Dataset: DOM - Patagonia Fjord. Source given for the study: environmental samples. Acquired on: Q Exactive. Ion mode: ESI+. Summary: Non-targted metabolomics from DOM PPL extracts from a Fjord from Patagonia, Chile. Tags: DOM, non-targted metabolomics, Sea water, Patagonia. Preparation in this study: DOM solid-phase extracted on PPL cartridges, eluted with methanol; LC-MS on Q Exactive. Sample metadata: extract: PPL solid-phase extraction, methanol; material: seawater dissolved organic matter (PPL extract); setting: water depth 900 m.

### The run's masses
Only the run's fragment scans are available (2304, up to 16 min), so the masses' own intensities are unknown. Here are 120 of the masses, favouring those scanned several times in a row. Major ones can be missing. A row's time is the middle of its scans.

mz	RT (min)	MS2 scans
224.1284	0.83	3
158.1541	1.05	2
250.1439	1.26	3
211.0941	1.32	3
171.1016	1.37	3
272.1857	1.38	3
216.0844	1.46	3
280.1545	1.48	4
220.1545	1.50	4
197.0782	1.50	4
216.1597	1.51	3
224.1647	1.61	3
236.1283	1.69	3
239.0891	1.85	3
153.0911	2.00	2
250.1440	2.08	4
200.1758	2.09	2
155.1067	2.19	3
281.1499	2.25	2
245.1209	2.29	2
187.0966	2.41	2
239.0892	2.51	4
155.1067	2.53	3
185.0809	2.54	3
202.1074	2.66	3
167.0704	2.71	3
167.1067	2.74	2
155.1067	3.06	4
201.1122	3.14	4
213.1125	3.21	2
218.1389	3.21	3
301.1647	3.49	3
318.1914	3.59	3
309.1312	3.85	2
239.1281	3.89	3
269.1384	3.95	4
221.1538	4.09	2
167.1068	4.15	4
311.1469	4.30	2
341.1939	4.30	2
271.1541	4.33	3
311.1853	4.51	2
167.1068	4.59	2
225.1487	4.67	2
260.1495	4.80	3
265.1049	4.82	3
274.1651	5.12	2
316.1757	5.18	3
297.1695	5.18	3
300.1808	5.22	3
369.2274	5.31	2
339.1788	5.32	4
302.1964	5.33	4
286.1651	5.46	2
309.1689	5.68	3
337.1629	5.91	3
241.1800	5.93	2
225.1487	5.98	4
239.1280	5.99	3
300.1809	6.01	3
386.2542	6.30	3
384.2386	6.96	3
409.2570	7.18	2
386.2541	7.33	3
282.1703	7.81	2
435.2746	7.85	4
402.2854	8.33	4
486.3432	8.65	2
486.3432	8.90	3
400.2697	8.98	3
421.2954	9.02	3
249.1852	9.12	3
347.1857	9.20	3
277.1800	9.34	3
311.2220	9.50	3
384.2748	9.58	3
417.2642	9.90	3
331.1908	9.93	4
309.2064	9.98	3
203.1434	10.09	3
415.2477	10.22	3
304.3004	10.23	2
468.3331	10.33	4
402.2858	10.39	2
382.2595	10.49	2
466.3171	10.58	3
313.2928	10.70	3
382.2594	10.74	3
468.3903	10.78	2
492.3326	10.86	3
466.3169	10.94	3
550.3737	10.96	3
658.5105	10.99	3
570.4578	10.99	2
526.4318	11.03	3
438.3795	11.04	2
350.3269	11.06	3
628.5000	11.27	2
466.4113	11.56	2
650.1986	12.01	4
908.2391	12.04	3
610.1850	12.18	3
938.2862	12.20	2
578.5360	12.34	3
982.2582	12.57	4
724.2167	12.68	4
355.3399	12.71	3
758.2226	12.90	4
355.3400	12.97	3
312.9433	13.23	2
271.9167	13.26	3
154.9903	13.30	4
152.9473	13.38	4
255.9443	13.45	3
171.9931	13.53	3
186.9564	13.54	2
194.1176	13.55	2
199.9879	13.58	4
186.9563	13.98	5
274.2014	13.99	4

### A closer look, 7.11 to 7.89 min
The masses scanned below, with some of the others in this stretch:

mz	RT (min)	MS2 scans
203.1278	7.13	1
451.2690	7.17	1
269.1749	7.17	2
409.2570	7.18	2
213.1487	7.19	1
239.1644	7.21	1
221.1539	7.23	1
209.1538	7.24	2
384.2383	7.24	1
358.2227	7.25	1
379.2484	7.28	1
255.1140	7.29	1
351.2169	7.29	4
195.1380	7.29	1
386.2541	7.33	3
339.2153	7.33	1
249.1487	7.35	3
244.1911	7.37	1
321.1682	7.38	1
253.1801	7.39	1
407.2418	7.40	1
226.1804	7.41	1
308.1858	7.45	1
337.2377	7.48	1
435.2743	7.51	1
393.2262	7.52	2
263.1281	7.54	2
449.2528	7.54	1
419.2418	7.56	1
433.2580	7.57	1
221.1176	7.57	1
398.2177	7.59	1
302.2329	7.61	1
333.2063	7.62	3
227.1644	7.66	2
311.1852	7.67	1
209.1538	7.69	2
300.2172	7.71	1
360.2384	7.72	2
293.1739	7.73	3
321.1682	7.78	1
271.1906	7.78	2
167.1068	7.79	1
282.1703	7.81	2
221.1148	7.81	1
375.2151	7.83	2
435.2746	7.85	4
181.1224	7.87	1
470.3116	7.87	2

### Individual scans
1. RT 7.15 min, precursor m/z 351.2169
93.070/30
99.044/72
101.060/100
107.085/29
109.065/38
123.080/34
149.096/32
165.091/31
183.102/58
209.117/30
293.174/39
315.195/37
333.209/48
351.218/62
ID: Composition C20H31O5+; not identified further.
Peak formulas, by exact mass:
351.218 precursor
315.195 C20H27O3+ loss of 2 H2O
293.174 C17H25O4+ loss of C3H6O
209.117 C12H17O3+
183.102 C10H15O3+
165.091 C10H13O2+
109.065 C7H9O+
107.085 C8H11+
101.060 C5H9O2+
99.044 C5H7O2+
93.070 C7H9+

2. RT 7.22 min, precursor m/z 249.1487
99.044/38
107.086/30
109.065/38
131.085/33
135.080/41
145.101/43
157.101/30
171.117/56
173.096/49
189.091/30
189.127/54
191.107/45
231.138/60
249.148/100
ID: Composition C15H21O3+; not identified further.
Peak formulas, by exact mass:
249.148 precursor
231.138 C15H19O2+ loss of H2O
191.107 C12H15O2+ loss of C3H6O
189.127 C13H17O+ loss of C2H4O2
189.091 C12H13O2+ loss of C3H8O
173.096 C12H13O+ loss of C3H8O2
171.117 C13H15+ loss of C2H6O3
157.101 C12H13+ loss of C3H8O3
131.085 C10H11+
109.065 C7H9O+
107.086 C8H11+
99.044 C5H7O2+

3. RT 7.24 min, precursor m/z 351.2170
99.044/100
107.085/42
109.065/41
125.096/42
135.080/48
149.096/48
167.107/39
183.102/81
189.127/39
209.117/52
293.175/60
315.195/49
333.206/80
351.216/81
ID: Composition C20H31O5+; not identified further.
Peak formulas, by exact mass:
351.216 precursor
333.206 C20H29O4+ loss of H2O
315.195 C20H27O3+ loss of 2 H2O
293.175 C17H25O4+ loss of C3H6O
209.117 C12H17O3+
189.127 C13H17O+
183.102 C10H15O3+
167.107 C10H15O2+
109.065 C7H9O+
107.085 C8H11+
99.044 C5H7O2+

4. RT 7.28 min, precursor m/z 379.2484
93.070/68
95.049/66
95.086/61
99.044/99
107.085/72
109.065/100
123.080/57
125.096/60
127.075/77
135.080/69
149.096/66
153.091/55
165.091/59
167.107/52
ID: Composition C22H35O5+; not identified further.
Peak formulas, by exact mass:
167.107 C10H15O2+
165.091 C10H13O2+
153.091 C9H13O2+
127.075 C7H11O2+
109.065 C7H9O+
107.085 C8H11+
99.044 C5H7O2+
95.086 C7H11+
95.049 C6H7O+
93.070 C7H9+

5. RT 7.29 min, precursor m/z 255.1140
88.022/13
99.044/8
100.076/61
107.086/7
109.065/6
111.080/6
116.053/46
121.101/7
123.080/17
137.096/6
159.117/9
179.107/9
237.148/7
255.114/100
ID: Tentative composition C10H20N2NaO2S+. Another ion of the same compound would help confirm this.
Peak formulas, by exact mass:
255.114 precursor
137.096 C9H13O+
116.053 C5H10NS+
111.080 C7H11O+
109.065 C7H9O+
107.086 C8H11+
100.076 C5H10NO+
99.044 C5H7O2+
88.022 C3H6NS+

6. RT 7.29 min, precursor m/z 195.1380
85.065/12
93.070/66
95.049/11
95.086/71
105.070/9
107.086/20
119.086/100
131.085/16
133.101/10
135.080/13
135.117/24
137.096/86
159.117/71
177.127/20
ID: Composition C12H19O2+; not identified further.
Peak formulas, by exact mass:
177.127 C12H17O+ loss of H2O
159.117 C12H15+ loss of 2 H2O
137.096 C9H13O+ loss of C3H6O
135.117 C10H15+ loss of C2H4O2
131.085 C10H11+
119.086 C9H11+ loss of C3H8O2
107.086 C8H11+ loss of C4H8O2
105.070 C8H9+ loss of C4H10O2
95.086 C7H11+
95.049 C6H7O+
93.070 C7H9+
85.065 C5H9O+

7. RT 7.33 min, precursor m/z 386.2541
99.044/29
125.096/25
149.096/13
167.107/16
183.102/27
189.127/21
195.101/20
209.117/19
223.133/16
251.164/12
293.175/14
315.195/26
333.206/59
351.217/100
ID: Tentative composition C20H36NO6+.
Peak formulas, by exact mass:
351.217 C20H31O5+ loss of H2O + NH3
333.206 C20H29O4+ loss of 2 H2O + NH3
315.195 C20H27O3+
293.175 C17H25O4+
251.164 C15H23O3+
223.133 C13H19O3+
209.117 C12H17O3+
195.101 C11H15O3+
189.127 C13H17O+
183.102 C10H15O3+
167.107 C10H15O2+
99.044 C5H7O2+

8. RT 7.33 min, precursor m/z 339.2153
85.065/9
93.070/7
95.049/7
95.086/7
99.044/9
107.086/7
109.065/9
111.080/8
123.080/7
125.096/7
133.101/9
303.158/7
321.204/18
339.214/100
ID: Losses from the precursor: H2O to 321.204. By mass alone: 111.080 C7H11O+, 109.065 C7H9O+, 107.086 C8H11+, 99.044 C5H7O2+, 95.086 C7H11+, 95.049 C6H7O+, 93.070 C7H9+, 85.065 C5H9O+. Formula: undetermined. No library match.

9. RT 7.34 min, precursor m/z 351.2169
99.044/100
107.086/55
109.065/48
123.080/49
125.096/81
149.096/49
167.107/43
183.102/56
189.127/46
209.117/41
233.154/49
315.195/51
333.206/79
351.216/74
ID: Composition C20H31O5+; not identified further.
Peak formulas, by exact mass:
351.216 precursor
333.206 C20H29O4+ loss of H2O
315.195 C20H27O3+ loss of 2 H2O
233.154 C15H21O2+
209.117 C12H17O3+
189.127 C13H17O+
183.102 C10H15O3+
167.107 C10H15O2+
109.065 C7H9O+
107.086 C8H11+
99.044 C5H7O2+

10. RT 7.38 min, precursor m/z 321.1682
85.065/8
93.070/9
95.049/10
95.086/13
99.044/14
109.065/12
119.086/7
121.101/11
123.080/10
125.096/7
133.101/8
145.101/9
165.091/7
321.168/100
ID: Tentative composition C16H26NaO5+.
Peak formulas, by exact mass:
321.168 precursor
165.091 C10H13O2+
119.086 C9H11+
109.065 C7H9O+
99.044 C5H7O2+
95.086 C7H11+
95.049 C6H7O+
93.070 C7H9+
85.065 C5H9O+

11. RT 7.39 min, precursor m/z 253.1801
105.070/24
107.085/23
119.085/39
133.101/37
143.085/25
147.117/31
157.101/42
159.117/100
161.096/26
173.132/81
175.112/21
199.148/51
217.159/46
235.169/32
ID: C15H25O3+; most likely C15H24O3 as [M+H]+. No structure assigned.
Peak formulas, by exact mass:
235.169 C15H23O2+ loss of H2O
217.159 C15H21O+ loss of 2 H2O
199.148 C15H19+ loss of 3 H2O
175.112 C12H15O+
173.132 C13H17+
159.117 C12H15+
157.101 C12H13+
147.117 C11H15+
119.085 C9H11+
107.085 C8H11+
105.070 C8H9+

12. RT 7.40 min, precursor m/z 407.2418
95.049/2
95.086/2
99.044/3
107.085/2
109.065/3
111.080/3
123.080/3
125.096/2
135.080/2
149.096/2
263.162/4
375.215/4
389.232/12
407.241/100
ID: Losses from the precursor: H2O to 389.232, CH4O to 375.215. By mass alone: 111.080 C7H11O+, 109.065 C7H9O+, 107.085 C8H11+, 99.044 C5H7O2+, 95.086 C7H11+, 95.049 C6H7O+. Formula: undetermined. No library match.

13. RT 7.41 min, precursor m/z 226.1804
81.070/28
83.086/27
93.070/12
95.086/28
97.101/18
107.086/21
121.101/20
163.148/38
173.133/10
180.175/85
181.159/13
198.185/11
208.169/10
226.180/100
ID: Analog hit: Brassylic acid | O=C(O)CCCCCCCCCCCC(=O)O | [M+H-H2O]+ | delta -0.9840 | +HN -O. Ion formula C13H24NO2+. Reads as O replaced by NH (such as acid to amide). The scaffold is a hypothesis.
Peak formulas, by exact mass:
226.180 precursor
208.169 C13H22NO+ loss of H2O
181.159 C12H21O+ loss of CH3NO
180.175 C12H22N+ loss of CH2O2
173.133 C13H17+ loss of 2 H2O + NH3
163.148 C12H19+ loss of CH5NO2
107.086 C8H11+
97.101 C7H13+
95.086 C7H11+
93.070 C7H9+
83.086 C6H11+
81.070 C6H9+

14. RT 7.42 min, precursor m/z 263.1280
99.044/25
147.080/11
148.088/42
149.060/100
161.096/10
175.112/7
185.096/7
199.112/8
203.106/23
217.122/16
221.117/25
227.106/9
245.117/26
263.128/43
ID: Composition C15H19O4+; not identified further.
Peak formulas, by exact mass:
263.128 precursor
245.117 C15H17O3+ loss of H2O
227.106 C15H15O2+ loss of 2 H2O
221.117 C13H17O3+ loss of C2H2O
217.122 C14H17O2+ loss of CH2O2
203.106 C13H15O2+ loss of C2H4O2
199.112 C14H15O+ loss of CH2O2 + H2O
185.096 C13H13O+ loss of C2H6O3
175.112 C12H15O+ loss of C3H4O3
161.096 C11H13O+
149.060 C9H9O2+
148.088 C10H12O+•
147.080 C10H11O+
99.044 C5H7O2+

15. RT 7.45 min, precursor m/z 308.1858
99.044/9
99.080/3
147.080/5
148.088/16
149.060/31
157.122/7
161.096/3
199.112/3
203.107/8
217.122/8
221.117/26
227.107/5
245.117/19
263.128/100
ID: Composition C17H26NO4+; not identified further.
Peak formulas, by exact mass:
263.128 C15H19O4+ loss of C2H7N
245.117 C15H17O3+
227.107 C15H15O2+
221.117 C13H17O3+ loss of C4H9NO
217.122 C14H17O2+ loss of C3H9NO2
203.107 C13H15O2+
157.122 C9H17O2+
149.060 C9H9O2+
148.088 C10H12O+•
147.080 C10H11O+
99.044 C5H7O2+

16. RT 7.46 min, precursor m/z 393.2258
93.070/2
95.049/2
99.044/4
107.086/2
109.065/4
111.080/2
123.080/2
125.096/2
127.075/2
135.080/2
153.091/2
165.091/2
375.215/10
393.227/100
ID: C20H34NaO6+; most likely C20H34O6 as [M+Na]+. No structure assigned.
Peak formulas, by exact mass:
393.227 precursor
375.215 C20H32NaO5+ loss of H2O
165.091 C10H13O2+
153.091 C9H13O2+
127.075 C7H11O2+
111.080 C7H11O+
109.065 C7H9O+
107.086 C8H11+
99.044 C5H7O2+
95.049 C6H7O+
93.070 C7H9+

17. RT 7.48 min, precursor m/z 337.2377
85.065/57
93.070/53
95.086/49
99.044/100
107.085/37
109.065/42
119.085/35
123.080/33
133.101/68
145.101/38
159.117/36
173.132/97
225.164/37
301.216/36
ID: Composition C20H33O4+; not identified further.
Peak formulas, by exact mass:
301.216 C20H29O2+ loss of 2 H2O
225.164 C17H21+
173.132 C13H17+
159.117 C12H15+
119.085 C9H11+
109.065 C7H9O+
107.085 C8H11+
99.044 C5H7O2+
95.086 C7H11+
93.070 C7H9+
85.065 C5H9O+

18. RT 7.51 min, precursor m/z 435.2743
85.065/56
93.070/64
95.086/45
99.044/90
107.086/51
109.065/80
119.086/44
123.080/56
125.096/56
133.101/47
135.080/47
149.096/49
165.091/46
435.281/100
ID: Composition C25H39O6+; not identified further.
Peak formulas, by exact mass:
165.091 C10H13O2+
119.086 C9H11+
109.065 C7H9O+
107.086 C8H11+
99.044 C5H7O2+
95.086 C7H11+
93.070 C7H9+
85.065 C5H9O+

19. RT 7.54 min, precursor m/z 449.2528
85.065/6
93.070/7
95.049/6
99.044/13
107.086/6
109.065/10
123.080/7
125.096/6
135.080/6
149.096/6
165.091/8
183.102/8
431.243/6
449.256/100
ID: Formula candidates: C25H37O7+ 0.79. Top candidate: [M+H]+ of C25H36O7. Under C25H37O7+: assigned ions: 431.243 C25H35O6+, 183.102 C10H15O3+, 165.091 C10H13O2+, 109.065 C7H9O+, 107.086 C8H11+, 99.044 C5H7O2+, 95.049 C6H7O+, 93.070 C7H9+, 85.065 C5H9O+. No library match.

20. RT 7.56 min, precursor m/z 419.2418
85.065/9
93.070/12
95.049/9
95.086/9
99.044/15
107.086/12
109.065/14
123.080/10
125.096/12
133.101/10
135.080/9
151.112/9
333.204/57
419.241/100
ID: By mass alone: 151.112 C10H15O+, 109.065 C7H9O+, 107.086 C8H11+, 99.044 C5H7O2+, 95.086 C7H11+, 95.049 C6H7O+, 93.070 C7H9+, 85.065 C5H9O+. Formula candidates: C22H36NaO6+ 0.15. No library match.

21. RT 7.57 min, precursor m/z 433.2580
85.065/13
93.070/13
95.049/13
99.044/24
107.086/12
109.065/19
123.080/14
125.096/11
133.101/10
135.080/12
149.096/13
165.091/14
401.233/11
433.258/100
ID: Composition C25H37O6+; not identified further.
Peak formulas, by exact mass:
433.258 precursor
401.233 C24H33O5+ loss of CH4O
165.091 C10H13O2+
109.065 C7H9O+
107.086 C8H11+
99.044 C5H7O2+
95.049 C6H7O+
93.070 C7H9+
85.065 C5H9O+

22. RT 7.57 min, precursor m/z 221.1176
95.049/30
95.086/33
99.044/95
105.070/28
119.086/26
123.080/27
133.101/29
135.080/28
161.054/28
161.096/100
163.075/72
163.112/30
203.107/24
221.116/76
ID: Composition C13H17O3+; not identified further.
Peak formulas, by exact mass:
221.116 precursor
203.107 C13H15O2+ loss of H2O
163.112 C11H15O+ loss of C2H2O2
163.075 C10H11O2+ loss of C3H6O
161.096 C11H13O+ loss of C2H4O2
119.086 C9H11+
105.070 C8H9+
99.044 C5H7O2+
95.086 C7H11+
95.049 C6H7O+

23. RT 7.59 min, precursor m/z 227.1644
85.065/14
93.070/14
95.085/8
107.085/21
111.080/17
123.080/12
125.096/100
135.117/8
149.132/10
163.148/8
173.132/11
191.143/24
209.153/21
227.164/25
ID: Composition C13H23O3+; not identified further.
Peak formulas, by exact mass:
227.164 precursor
209.153 C13H21O2+ loss of H2O
191.143 C13H19O+ loss of 2 H2O
173.132 C13H17+ loss of 3 H2O
163.148 C12H19+ loss of CH2O2 + H2O
149.132 C11H17+ loss of C2H6O3
135.117 C10H15+ loss of C3H8O3
111.080 C7H11O+
107.085 C8H11+
95.085 C7H11+
93.070 C7H9+
85.065 C5H9O+

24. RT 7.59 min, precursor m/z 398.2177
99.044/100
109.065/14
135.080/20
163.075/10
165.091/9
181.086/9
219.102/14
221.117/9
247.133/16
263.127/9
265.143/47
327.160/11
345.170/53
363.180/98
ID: C20H32NO7+; most likely C20H28O7 as [M+NH4]+. No structure assigned.
Peak formulas, by exact mass:
363.180 C20H27O6+ loss of H2O + NH3
345.170 C20H25O5+ loss of 2 H2O + NH3
327.160 C20H23O4+
265.143 C15H21O4+
263.127 C15H19O4+
247.133 C15H19O3+
221.117 C13H17O3+
219.102 C13H15O3+
181.086 C10H13O3+
165.091 C10H13O2+
163.075 C10H11O2+
109.065 C7H9O+
99.044 C5H7O2+

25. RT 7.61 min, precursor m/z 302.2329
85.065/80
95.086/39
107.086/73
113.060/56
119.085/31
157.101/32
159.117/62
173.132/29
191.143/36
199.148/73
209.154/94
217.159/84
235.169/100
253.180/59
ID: Composition C16H32NO4+; not identified further.
Peak formulas, by exact mass:
253.180 C15H25O3+
235.169 C15H23O2+
217.159 C15H21O+
209.154 C13H21O2+
199.148 C15H19+
191.143 C13H19O+
173.132 C13H17+
159.117 C12H15+
157.101 C12H13+
119.085 C9H11+
113.060 C6H9O2+
107.086 C8H11+
95.086 C7H11+
85.065 C5H9O+

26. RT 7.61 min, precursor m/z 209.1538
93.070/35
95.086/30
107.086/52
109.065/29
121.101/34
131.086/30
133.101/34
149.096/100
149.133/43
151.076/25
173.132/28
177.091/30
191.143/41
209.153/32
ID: Composition C13H21O2+; not identified further.
Peak formulas, by exact mass:
209.153 precursor
191.143 C13H19O+ loss of H2O
173.132 C13H17+ loss of 2 H2O
151.076 C9H11O2+ loss of C4H10
149.133 C11H17+ loss of C2H4O2
131.086 C10H11+
109.065 C7H9O+
107.086 C8H11+
95.086 C7H11+
93.070 C7H9+

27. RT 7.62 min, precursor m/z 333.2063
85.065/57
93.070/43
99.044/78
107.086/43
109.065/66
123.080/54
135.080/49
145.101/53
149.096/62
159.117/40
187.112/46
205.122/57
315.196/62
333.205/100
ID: Composition C20H29O4+; not identified further.
Peak formulas, by exact mass:
333.205 precursor
315.196 C20H27O3+ loss of H2O
205.122 C13H17O2+
187.112 C13H15O+
159.117 C12H15+
109.065 C7H9O+
107.086 C8H11+
99.044 C5H7O2+
93.070 C7H9+
85.065 C5H9O+

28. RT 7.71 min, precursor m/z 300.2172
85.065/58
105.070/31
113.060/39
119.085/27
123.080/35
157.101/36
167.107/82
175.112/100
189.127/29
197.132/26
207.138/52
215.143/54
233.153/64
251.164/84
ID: C16H30NO4+; most likely C16H26O4 as [M+NH4]+. No structure assigned.
Peak formulas, by exact mass:
251.164 C15H23O3+
233.153 C15H21O2+
215.143 C15H19O+
207.138 C13H19O2+
197.132 C15H17+
189.127 C13H17O+
167.107 C10H15O2+
157.101 C12H13+
119.085 C9H11+
113.060 C6H9O2+
105.070 C8H9+
85.065 C5H9O+

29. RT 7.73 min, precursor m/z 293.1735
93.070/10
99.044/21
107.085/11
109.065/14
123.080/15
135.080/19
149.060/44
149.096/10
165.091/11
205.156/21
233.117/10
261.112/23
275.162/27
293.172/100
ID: C15H26NaO4+; most likely C15H26O4 as [M+Na]+. No structure assigned. This scan alone may not settle the call.
Peak formulas, by exact mass:
293.172 precursor
275.162 C15H24NaO3+ loss of H2O
205.156 C12H22NaO+ loss of C3H4O3
165.091 C10H13O2+
149.060 C9H9O2+
109.065 C7H9O+
107.085 C8H11+
99.044 C5H7O2+
93.070 C7H9+

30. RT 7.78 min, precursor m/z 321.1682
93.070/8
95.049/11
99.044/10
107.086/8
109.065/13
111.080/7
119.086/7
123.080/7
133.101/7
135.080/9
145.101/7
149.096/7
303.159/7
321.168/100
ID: Composition C18H25O5+; not identified further.
Peak formulas, by exact mass:
321.168 precursor
303.159 C18H23O4+ loss of H2O
119.086 C9H11+
111.080 C7H11O+
109.065 C7H9O+
107.086 C8H11+
99.044 C5H7O2+
95.049 C6H7O+
93.070 C7H9+

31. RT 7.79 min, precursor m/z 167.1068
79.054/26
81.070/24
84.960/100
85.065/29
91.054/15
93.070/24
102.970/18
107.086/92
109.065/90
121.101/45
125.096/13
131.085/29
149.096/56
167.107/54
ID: Composition C10H15O2+; not identified further.
Peak formulas, by exact mass:
167.107 precursor
131.085 C10H11+ loss of 2 H2O
109.065 C7H9O+ loss of C3H6O
107.086 C8H11+ loss of C2H4O2
93.070 C7H9+ loss of C3H6O2
91.054 C7H7+ loss of C3H8O2
85.065 C5H9O+ loss of C5H6O
81.070 C6H9+ loss of C4H6O2
79.054 C6H7+ loss of C4H8O2

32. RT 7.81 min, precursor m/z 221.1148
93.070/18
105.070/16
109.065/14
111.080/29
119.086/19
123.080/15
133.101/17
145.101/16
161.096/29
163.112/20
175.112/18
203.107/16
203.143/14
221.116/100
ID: Tentative composition C11H18NaO3+. This spectrum alone may not be enough to confirm it.
Peak formulas, by exact mass:
221.116 precursor
163.112 C11H15O+
161.096 C11H13O+
119.086 C9H11+
111.080 C7H11O+
109.065 C7H9O+
105.070 C8H9+
93.070 C7H9+

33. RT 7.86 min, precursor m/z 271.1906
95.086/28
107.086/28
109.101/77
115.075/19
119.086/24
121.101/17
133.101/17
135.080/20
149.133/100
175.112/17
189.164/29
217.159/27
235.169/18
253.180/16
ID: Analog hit: Verrucarol | CC1=CC2OC3CC(O)C(C)(C2(CO)CC1)C31CO1 | [M+H]+ | delta +4.0313 | +H4. Formula C15H26O4, [M+H]+. The link is tentative.
Peak formulas, by exact mass:
253.180 C15H25O3+ loss of H2O
235.169 C15H23O2+ loss of 2 H2O
217.159 C15H21O+ loss of 3 H2O
189.164 C14H21+
175.112 C12H15O+
149.133 C11H17+
119.086 C9H11+
109.101 C8H13+
107.086 C8H11+
95.086 C7H11+

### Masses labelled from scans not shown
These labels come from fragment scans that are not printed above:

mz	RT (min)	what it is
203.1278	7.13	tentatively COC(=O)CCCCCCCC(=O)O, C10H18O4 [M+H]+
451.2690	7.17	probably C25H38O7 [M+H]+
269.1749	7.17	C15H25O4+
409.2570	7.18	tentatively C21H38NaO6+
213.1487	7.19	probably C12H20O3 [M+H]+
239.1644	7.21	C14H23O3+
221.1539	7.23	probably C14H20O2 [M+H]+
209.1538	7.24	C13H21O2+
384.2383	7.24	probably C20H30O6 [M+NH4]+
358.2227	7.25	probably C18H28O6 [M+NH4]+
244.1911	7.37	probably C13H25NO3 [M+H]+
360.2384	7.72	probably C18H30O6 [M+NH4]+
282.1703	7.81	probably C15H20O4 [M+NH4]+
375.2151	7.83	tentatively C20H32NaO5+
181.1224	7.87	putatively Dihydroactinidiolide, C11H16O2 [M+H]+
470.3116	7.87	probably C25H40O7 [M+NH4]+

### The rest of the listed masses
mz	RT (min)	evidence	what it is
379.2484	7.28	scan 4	C22H35O5+
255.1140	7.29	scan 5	tentatively C10H20N2NaO2S+
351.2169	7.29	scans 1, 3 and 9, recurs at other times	C20H31O5+ (perhaps background, or a peak's tail)
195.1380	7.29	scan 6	C12H19O2+
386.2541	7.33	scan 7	tentatively C20H36NO6+
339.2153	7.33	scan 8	unlabelled
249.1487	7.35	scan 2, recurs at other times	C15H21O3+ (perhaps background, or a peak's tail)
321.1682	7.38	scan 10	tentatively C16H26NaO5+
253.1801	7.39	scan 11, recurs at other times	probably C15H24O3 [M+H]+ (perhaps background, or a peak's tail)
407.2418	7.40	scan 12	unlabelled
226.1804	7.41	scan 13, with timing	probably [M+H-H2O]+ of the molecule that gives 244.1911 (C13H25NO3)
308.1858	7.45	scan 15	C17H26NO4+
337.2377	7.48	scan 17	C20H33O4+
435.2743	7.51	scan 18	C25H39O6+
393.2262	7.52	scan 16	probably C20H34O6 [M+Na]+
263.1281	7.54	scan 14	C15H19O4+
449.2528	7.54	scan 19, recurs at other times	unlabelled (perhaps background, or a peak's tail)
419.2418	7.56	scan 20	unlabelled
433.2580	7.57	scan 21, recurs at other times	C25H37O6+ (perhaps background, or a peak's tail)
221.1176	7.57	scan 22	C13H17O3+
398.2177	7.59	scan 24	probably C20H28O7 [M+NH4]+
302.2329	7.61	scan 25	C16H32NO4+
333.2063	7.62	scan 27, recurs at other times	C20H29O4+ (perhaps background, or a peak's tail)
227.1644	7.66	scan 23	C13H23O3+
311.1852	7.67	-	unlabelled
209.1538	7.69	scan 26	C13H21O2+
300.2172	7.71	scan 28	probably C16H26O4 [M+NH4]+
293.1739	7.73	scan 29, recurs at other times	probably C15H26O4 [M+Na]+ (perhaps background, or a peak's tail)
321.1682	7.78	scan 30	C18H25O5+
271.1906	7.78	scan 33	probably C15H26O4 [M+H]+
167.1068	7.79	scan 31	C10H15O2+
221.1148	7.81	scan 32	tentatively C11H18NaO3+
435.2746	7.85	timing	probably [M+H-H2O]+ of the molecule that gives 470.3116 (C25H40O7)

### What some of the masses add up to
- At 7.37 min, 2 masses probably come from one molecule, C13H25NO3: 244.1911 [M+H]+ and 226.1804 [M+H-H2O]+.
- At 7.87 min, 2 masses probably come from one molecule, C25H40O7: 470.3116 [M+NH4]+ and 435.2746 [M+H-H2O]+.